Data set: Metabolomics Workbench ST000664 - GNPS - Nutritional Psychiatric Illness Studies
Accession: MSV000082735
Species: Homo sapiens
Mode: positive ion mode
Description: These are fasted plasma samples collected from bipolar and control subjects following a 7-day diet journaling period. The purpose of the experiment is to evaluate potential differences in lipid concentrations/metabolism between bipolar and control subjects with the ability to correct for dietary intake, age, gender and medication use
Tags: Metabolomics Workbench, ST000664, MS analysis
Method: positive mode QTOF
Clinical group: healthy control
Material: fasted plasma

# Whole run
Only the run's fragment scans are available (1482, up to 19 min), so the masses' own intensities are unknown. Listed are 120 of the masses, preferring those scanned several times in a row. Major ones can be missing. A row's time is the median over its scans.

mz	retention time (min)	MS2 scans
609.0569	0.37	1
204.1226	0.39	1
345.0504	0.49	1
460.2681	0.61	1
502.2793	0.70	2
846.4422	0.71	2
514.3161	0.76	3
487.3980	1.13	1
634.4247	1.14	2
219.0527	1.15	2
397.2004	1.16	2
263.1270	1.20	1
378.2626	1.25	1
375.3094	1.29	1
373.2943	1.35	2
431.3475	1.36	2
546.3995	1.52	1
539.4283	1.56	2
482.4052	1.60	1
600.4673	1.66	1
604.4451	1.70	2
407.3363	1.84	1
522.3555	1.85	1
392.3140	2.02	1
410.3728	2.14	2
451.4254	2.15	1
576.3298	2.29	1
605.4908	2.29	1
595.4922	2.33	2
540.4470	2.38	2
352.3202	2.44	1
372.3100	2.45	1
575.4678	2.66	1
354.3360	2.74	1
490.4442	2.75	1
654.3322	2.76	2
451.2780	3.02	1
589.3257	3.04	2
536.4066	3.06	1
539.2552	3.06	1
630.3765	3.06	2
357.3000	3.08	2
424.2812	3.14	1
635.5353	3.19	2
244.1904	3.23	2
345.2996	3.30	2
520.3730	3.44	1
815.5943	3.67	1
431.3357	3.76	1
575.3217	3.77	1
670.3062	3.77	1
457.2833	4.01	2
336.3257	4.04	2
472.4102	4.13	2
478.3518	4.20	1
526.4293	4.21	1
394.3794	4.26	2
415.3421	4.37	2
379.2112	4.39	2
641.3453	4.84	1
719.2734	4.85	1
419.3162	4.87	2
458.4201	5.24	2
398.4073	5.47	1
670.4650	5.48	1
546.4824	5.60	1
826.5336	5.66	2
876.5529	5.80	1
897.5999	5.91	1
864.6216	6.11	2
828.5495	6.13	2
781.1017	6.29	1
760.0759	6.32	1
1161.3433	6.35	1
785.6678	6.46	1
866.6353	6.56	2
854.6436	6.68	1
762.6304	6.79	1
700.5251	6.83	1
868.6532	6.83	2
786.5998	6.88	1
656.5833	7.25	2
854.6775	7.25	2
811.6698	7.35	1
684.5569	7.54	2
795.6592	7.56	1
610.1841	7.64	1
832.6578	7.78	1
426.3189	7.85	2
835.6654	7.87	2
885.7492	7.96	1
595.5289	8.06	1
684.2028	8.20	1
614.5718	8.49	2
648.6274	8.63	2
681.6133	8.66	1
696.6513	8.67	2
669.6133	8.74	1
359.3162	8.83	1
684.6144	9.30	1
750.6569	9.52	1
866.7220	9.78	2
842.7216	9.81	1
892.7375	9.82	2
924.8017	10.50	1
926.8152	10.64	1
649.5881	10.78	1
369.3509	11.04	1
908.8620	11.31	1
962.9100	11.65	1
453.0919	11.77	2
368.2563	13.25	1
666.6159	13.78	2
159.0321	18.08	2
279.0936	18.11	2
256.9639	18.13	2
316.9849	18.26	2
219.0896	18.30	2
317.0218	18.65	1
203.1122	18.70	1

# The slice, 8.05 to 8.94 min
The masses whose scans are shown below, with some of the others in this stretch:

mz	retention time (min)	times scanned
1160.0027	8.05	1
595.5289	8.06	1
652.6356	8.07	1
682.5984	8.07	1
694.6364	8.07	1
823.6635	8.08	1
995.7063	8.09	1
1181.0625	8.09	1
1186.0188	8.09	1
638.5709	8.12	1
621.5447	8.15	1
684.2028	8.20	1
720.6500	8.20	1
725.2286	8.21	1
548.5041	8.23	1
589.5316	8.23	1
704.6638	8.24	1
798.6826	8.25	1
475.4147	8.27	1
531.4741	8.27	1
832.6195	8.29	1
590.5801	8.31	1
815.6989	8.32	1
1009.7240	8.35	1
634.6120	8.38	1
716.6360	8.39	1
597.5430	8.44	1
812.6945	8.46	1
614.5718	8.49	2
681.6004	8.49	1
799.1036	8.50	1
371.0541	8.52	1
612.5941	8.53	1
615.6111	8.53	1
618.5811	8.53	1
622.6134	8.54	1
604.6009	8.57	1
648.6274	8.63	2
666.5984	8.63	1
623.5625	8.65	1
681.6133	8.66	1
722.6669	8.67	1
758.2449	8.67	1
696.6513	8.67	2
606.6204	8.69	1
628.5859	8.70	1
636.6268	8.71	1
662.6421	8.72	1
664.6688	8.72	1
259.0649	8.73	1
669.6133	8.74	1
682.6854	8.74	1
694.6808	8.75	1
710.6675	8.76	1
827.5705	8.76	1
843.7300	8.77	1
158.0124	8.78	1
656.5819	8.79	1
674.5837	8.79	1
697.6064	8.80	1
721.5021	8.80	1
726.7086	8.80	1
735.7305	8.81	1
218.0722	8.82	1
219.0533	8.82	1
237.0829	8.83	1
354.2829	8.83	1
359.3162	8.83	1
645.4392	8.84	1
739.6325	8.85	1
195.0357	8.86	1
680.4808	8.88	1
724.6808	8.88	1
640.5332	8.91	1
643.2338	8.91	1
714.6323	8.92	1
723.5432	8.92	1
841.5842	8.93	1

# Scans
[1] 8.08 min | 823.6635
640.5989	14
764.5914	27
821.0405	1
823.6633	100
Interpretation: C46H93N2NaO6P+; most likely C46H93N2O6P as [M+Na]+. No structure assigned. Likely class: Sphingolipids.
Fragment ions:
- 764.5914 C43H84NNaO6P+ (C3H9N lost)
- 823.6633 C46H93N2NaO6P+ precursor

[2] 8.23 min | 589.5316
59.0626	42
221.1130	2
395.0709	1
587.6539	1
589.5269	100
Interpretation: Composition C37H69N2O3+; not identified further. This ion alone may not settle the call.

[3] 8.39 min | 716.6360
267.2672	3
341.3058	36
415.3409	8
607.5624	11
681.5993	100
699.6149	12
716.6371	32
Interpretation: C42H86NO7+; most likely C42H82O7 as [M+NH4]+. No structure assigned. Likely class: Glycerolipids.
Structure candidates for C42H82O7 [M+NH4]+, most likely first:
- CCCCCCCCCCCCCCCCCC(=O)OCC(O)COCC(O)COC(=O)CCCCCCCCCCCCCCCCC, p=0.12
- CCCCCCCCCCCCCCCCCC(=O)OCC(COCC(O)CO)OC(=O)CCCCCCCCCCCCCCCCC, p=0.07
- CCCCCCCCCCCCCCCCCC(=O)OC(CO)COCC(CO)OC(=O)CCCCCCCCCCCCCCCCC, p=0.06
- CCCCCCCCCCCCCCCCCC(=O)OCC(O)COCC(CO)OC(=O)CCCCCCCCCCCCCCCCC, p=0.04
- CCCCCCCCCCCCCCCCCC(=O)OCC(COC(=O)CCCCCCCCCCCCCCCCC)OCC(O)CO (in silico), p=0.03
- something else, p=0.68
Fragment ions:
- 341.3058 C21H41O3+
- 415.3409 C24H47O5+
- 681.5993 C42H81O6+ (H2O + NH3 lost)
- 699.6149 C42H83O7+ (NH3 lost)
- 716.6371 C42H86NO7+ precursor

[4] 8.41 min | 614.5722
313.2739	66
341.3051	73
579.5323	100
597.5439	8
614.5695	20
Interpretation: Level 3: DG 16:0_18:0 | C37H72O5 | [M+NH4]+.
Fragment ions:
- 313.2739 C19H37O3+
- 341.3051 C21H41O3+
- 579.5323 C37H71O4+ (H2O + NH3 lost)
- 597.5439 C37H73O5+ (NH3 lost)
- 614.5695 C37H76NO5+ precursor

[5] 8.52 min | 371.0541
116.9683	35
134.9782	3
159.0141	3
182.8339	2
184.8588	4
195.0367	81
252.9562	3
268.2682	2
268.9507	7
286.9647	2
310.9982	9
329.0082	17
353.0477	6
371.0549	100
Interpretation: Likely metal adduct ion.

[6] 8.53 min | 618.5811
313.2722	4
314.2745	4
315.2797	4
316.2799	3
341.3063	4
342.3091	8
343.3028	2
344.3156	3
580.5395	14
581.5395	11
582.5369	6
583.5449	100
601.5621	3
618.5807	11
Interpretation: Ion formula probably C40H76NO3+.
Structure candidates for C40H72O3 [M+NH4]+, most likely first:
- CCCCCCCCCCCCCCCCOC(=O)CCC(C)C1CCC2C3CCC4CC(O)CCC4(C)C3CCC12C (in silico), p=0.13
- something else, p=0.87
Fragment ions:
- 583.5449 C40H71O2+ (H2O + NH3 lost)
- 618.5807 C40H76NO3+ precursor

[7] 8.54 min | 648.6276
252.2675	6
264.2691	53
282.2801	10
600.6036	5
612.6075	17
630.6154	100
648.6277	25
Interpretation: ceramide; Cer 18:1;O2/24:1; C42H81NO3; [M+H]+.
Fragment ions:
- 252.2675 C17H34N+
- 264.2691 C18H34N+
- 282.2801 C18H36NO+
- 612.6075 C42H78NO+ (2 H2O lost)
- 630.6154 C42H80NO2+ (H2O lost)
- 648.6277 C42H82NO3+ precursor

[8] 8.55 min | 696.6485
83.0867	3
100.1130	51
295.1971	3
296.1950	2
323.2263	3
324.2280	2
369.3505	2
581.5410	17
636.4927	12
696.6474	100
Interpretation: Ion formula probably C43H86NO5+.
Structure candidates for C43H85NO5 [M+H]+, most likely first:
- CC(C)CCC(COC(=O)CCCCCCCC(CCCCCCCC(=O)OCC(CCC(C)C)C(C)C)OCCCCN(C)C)C(C)C, p=0.12
- CCCCCCCCCCCCCCCCCC(=O)OCC(COCCN(CC)CC)OC(=O)CCCCCCCCCCCCCCC (in silico), p=0.04
- something else, p=0.84
Fragment ions:
- 83.0867 C6H11+
- 100.1130 C6H14N+
- 369.3505 C27H45+
- 696.6474 C43H86NO5+ precursor

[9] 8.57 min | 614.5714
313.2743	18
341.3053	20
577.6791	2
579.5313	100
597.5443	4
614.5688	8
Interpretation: Composition C37H76NO5+; not identified further.

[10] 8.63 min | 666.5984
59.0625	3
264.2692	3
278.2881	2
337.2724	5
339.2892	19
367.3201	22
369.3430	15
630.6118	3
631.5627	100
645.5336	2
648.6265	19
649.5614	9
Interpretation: C41H80NO5+; most likely C41H76O5 as [M+NH4]+. No structure assigned. Likely class: Glycerolipids.
Fragment ions:
- 337.2724 C21H37O3+
- 339.2892 C21H39O3+
- 367.3201 C23H43O3+
- 631.5627 C41H75O4+ (H2O + NH3 lost)

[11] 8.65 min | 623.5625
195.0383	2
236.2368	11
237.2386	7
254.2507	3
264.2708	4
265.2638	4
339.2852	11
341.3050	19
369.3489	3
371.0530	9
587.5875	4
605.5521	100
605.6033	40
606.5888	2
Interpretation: Ion formula probably C39H75O5+. A better scan would help confirm this.
Fragment ions:
- 341.3050 C21H41O3+
- 605.5521 C39H73O4+ (H2O lost)

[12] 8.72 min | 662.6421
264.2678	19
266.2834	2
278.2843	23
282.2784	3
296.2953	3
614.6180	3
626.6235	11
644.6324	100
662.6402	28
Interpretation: Tentatively the lipid Cer 43:2;O2 (C43H83NO3, [M+H]+).
Fragment ions:
- 264.2678 C18H34N+
- 278.2843 C19H36N+
- 626.6235 C43H80NO+ (2 H2O lost)
- 644.6324 C43H82NO2+ (H2O lost)
- 662.6402 C43H84NO3+ precursor

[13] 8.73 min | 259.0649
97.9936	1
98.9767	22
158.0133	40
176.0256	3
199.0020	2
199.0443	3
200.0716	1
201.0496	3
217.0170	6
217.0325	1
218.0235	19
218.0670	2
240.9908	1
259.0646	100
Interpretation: Probably not a sample metabolite as such: iron adduct ion, FeC13H17NO+.

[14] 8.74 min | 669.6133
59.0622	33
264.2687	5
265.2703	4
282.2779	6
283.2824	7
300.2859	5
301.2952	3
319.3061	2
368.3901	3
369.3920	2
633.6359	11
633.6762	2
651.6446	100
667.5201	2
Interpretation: Composition C40H81N2O5+; not identified further. This ion alone may not settle the call.

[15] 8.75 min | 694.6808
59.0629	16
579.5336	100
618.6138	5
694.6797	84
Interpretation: Likely inorganic or metal-containing ion.

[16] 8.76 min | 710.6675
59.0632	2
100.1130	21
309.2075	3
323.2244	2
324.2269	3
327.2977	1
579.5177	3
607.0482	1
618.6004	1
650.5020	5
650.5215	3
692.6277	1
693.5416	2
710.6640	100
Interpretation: Low-mass fragments fit 100.1130 C6H14N+.

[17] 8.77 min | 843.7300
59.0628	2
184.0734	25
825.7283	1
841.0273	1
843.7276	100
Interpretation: [M+H]+ of SM 44:1;O2, C49H99N2O6P.
Fragment ions:
- 184.0734 C5H15NO4P+
- 843.7276 C49H100N2O6P+ precursor

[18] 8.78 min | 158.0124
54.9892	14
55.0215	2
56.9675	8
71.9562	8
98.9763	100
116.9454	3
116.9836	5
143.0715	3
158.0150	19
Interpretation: Likely inorganic or metal-containing ion.

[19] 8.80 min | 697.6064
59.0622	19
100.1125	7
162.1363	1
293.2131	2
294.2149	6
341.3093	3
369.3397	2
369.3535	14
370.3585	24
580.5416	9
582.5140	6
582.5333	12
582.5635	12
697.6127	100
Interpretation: Ion formula probably C41H81N2O6+. This ion alone may not settle the call.
Fragment ions:
- 100.1125 C6H14N+
- 293.2131 C18H29O3+
- 341.3093 C24H39N+•
- 369.3535 C27H45+
- 582.5635 C40H72NO+
- 697.6127 C41H81N2O6+ precursor

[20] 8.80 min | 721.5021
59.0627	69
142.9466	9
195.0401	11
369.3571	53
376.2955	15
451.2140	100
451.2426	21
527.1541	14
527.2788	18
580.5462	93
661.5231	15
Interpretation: Ion formula probably C44H70N2O4P+. This ion alone may not settle the call.

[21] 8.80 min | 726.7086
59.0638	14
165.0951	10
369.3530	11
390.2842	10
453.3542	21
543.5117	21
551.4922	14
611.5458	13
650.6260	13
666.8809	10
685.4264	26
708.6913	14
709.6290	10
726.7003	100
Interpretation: No annotation.

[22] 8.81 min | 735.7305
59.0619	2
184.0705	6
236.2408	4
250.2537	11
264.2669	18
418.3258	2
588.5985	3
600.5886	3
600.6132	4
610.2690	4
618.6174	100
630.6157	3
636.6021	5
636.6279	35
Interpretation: Formula candidates: C47H95N2O3+, score 0.23.

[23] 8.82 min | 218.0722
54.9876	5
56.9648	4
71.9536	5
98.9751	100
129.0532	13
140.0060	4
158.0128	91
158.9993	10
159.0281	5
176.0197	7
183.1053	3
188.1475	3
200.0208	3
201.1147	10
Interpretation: Probably not a sample metabolite as such: calcium adduct ion, CaC7H16NO4+.

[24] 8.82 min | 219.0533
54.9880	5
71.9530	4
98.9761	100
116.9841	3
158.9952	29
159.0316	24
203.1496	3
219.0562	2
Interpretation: Likely metal adduct ion.

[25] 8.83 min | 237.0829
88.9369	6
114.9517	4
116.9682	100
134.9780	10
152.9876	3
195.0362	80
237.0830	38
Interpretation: Likely inorganic or metal-containing ion.

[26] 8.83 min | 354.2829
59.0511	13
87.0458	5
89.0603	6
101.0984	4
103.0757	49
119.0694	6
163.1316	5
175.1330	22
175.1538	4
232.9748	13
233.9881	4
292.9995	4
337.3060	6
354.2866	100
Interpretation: Low-mass fragments fit 119.0694 C5H11O3+, 89.0603 C4H9O2+.

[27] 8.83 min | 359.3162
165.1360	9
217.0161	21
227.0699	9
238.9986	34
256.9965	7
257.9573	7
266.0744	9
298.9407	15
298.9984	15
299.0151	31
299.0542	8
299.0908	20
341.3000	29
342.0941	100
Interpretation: Composition C21H43O4+; not identified further.

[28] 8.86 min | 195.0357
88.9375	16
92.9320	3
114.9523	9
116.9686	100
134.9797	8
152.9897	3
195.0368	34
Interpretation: Likely inorganic or metal-containing ion.

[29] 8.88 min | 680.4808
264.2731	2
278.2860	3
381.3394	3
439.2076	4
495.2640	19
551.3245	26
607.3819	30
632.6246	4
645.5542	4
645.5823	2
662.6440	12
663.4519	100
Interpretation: [M+NH4]+ of C42H63O4P; probably Tris(2,4-di-tert-butylphenyl)phosphate, CC(C)(C)c1ccc(OP(=O)(Oc2ccc(C(C)(C)C)cc2C(C)(C)C)Oc2ccc(C(C)(C)C)cc2C(C)(C)C)c(C(C)(C)C)c1 or a near isomer. Likely class: Organic phosphoric acids and derivatives.
Structure candidates for C42H63O4P [M+NH4]+, most likely first:
- Tris(2,4-di-tert-butylphenyl)phosphate, CC(C)(C)c1ccc(OP(=O)(Oc2ccc(C(C)(C)C)cc2C(C)(C)C)Oc2ccc(C(C)(C)C)cc2C(C)(C)C)c(C(C)(C)C)c1, p=0.36
- something else, p=0.64
Fragment ions:
- 495.2640 C30H40O4P+
- 663.4519 C42H64O4P+ (NH3 lost)

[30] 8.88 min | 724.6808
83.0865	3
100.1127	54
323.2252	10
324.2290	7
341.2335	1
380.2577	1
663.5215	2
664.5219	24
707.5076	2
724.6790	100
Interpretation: Low-mass fragments fit 100.1127 C6H14N+, 83.0865 C6H11+.

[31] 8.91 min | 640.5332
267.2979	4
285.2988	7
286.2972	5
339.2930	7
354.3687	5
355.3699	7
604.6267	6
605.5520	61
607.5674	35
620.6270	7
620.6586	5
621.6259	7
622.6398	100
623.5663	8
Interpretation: Likely inorganic or metal-containing ion. A better scan would help confirm this.

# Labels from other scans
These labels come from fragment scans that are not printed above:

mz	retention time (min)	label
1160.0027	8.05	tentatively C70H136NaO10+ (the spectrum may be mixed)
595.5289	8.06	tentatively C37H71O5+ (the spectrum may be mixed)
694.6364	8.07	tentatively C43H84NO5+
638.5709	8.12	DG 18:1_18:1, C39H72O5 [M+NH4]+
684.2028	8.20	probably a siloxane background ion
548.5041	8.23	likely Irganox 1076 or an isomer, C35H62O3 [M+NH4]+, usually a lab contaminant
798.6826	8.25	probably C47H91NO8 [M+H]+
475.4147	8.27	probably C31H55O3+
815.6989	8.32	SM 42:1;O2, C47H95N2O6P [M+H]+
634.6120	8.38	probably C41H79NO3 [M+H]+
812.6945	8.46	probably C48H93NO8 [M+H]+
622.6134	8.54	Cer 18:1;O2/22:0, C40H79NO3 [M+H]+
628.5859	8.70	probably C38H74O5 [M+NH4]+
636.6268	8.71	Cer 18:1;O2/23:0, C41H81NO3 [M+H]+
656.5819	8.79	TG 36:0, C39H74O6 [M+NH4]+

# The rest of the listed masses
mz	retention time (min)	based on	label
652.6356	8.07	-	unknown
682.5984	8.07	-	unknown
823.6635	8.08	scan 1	probably C46H93N2O6P [M+Na]+
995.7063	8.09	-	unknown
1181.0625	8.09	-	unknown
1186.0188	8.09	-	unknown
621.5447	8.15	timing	probably [M+H]+ of the molecule that gives 638.5709 (DG 18:1_18:1)
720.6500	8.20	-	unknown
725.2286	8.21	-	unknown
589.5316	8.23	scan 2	probably C37H69N2O3+
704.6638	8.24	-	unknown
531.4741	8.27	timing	probably [M+H]+ of the molecule that gives 548.5041 (likely Irganox 1076 or an isomer), usually a lab contaminant
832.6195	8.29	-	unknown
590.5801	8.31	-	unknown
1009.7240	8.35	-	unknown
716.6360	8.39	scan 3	probably C42H82O7 [M+NH4]+
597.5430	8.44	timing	probably [M+H]+ of the molecule that gives 614.5718 (DG 16:0_18:0)
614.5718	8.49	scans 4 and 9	DG 16:0_18:0, C37H72O5 [M+NH4]+
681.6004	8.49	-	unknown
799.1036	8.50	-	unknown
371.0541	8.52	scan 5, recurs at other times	probably a metal adduct ion (perhaps background, or a peak's tail)
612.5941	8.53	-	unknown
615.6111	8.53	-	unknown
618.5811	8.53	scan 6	tentatively C40H76NO3+
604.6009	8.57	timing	probably [M+H-H2O]+ of the molecule that gives 622.6134 (Cer 18:1;O2/22:0)
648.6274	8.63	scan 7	Cer 18:1;O2/24:1, C42H81NO3 [M+H]+
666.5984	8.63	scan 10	probably C41H76O5 [M+NH4]+
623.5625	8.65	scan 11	tentatively C39H75O5+
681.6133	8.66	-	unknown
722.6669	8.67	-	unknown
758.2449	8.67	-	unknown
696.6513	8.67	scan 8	tentatively C43H86NO5+
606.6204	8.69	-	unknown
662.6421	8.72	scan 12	tentatively Cer 43:2;O2, C43H83NO3 [M+H]+
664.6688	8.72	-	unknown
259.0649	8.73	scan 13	probably an iron adduct ion
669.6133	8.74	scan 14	probably C40H81N2O5+
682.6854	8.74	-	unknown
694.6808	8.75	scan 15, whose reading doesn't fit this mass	unknown
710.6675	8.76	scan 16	unknown
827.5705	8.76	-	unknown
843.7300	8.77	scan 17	SM 44:1;O2, C49H99N2O6P [M+H]+
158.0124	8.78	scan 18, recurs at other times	probably an inorganic or metal-containing ion (perhaps background, or a peak's tail)
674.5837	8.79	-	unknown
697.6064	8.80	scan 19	tentatively C41H81N2O6+
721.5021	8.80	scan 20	tentatively C44H70N2O4P+
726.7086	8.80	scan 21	unknown
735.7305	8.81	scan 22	unknown
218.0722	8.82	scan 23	probably a calcium adduct ion
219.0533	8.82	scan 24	probably a metal adduct ion
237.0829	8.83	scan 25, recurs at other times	probably an inorganic or metal-containing ion (perhaps background, or a peak's tail)
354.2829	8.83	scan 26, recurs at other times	unknown (perhaps background, or a peak's tail)
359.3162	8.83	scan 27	probably C21H43O4+
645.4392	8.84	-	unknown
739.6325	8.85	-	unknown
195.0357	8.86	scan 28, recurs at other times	probably an inorganic or metal-containing ion (perhaps background, or a peak's tail)
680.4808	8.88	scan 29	likely Tris(2,4-di-tert-butylphenyl)phosphate or an isomer, C42H63O4P [M+NH4]+, usually a lab contaminant
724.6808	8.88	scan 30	unknown
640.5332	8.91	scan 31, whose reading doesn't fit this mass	unknown
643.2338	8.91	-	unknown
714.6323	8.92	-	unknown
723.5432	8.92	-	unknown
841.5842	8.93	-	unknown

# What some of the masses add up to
- At 8.12 min, 2 masses probably come from one molecule, DG 18:1_18:1 (C39H72O5): 638.5709 [M+NH4]+ and 621.5447 [M+H]+.
- At 8.23 min, 2 masses probably come from one molecule, likely Irganox 1076 or an isomer (C35H62O3), usually a lab contaminant: 548.5041 [M+NH4]+ and 531.4741 [M+H]+.
- At 8.49 min, 2 masses probably come from one molecule, DG 16:0_18:0 (C37H72O5): 614.5718 [M+NH4]+ and 597.5430 [M+H]+.
- At 8.54 min, 2 masses probably come from one molecule, Cer 18:1;O2/22:0 (C40H79NO3): 622.6134 [M+H]+ and 604.6009 [M+H-H2O]+.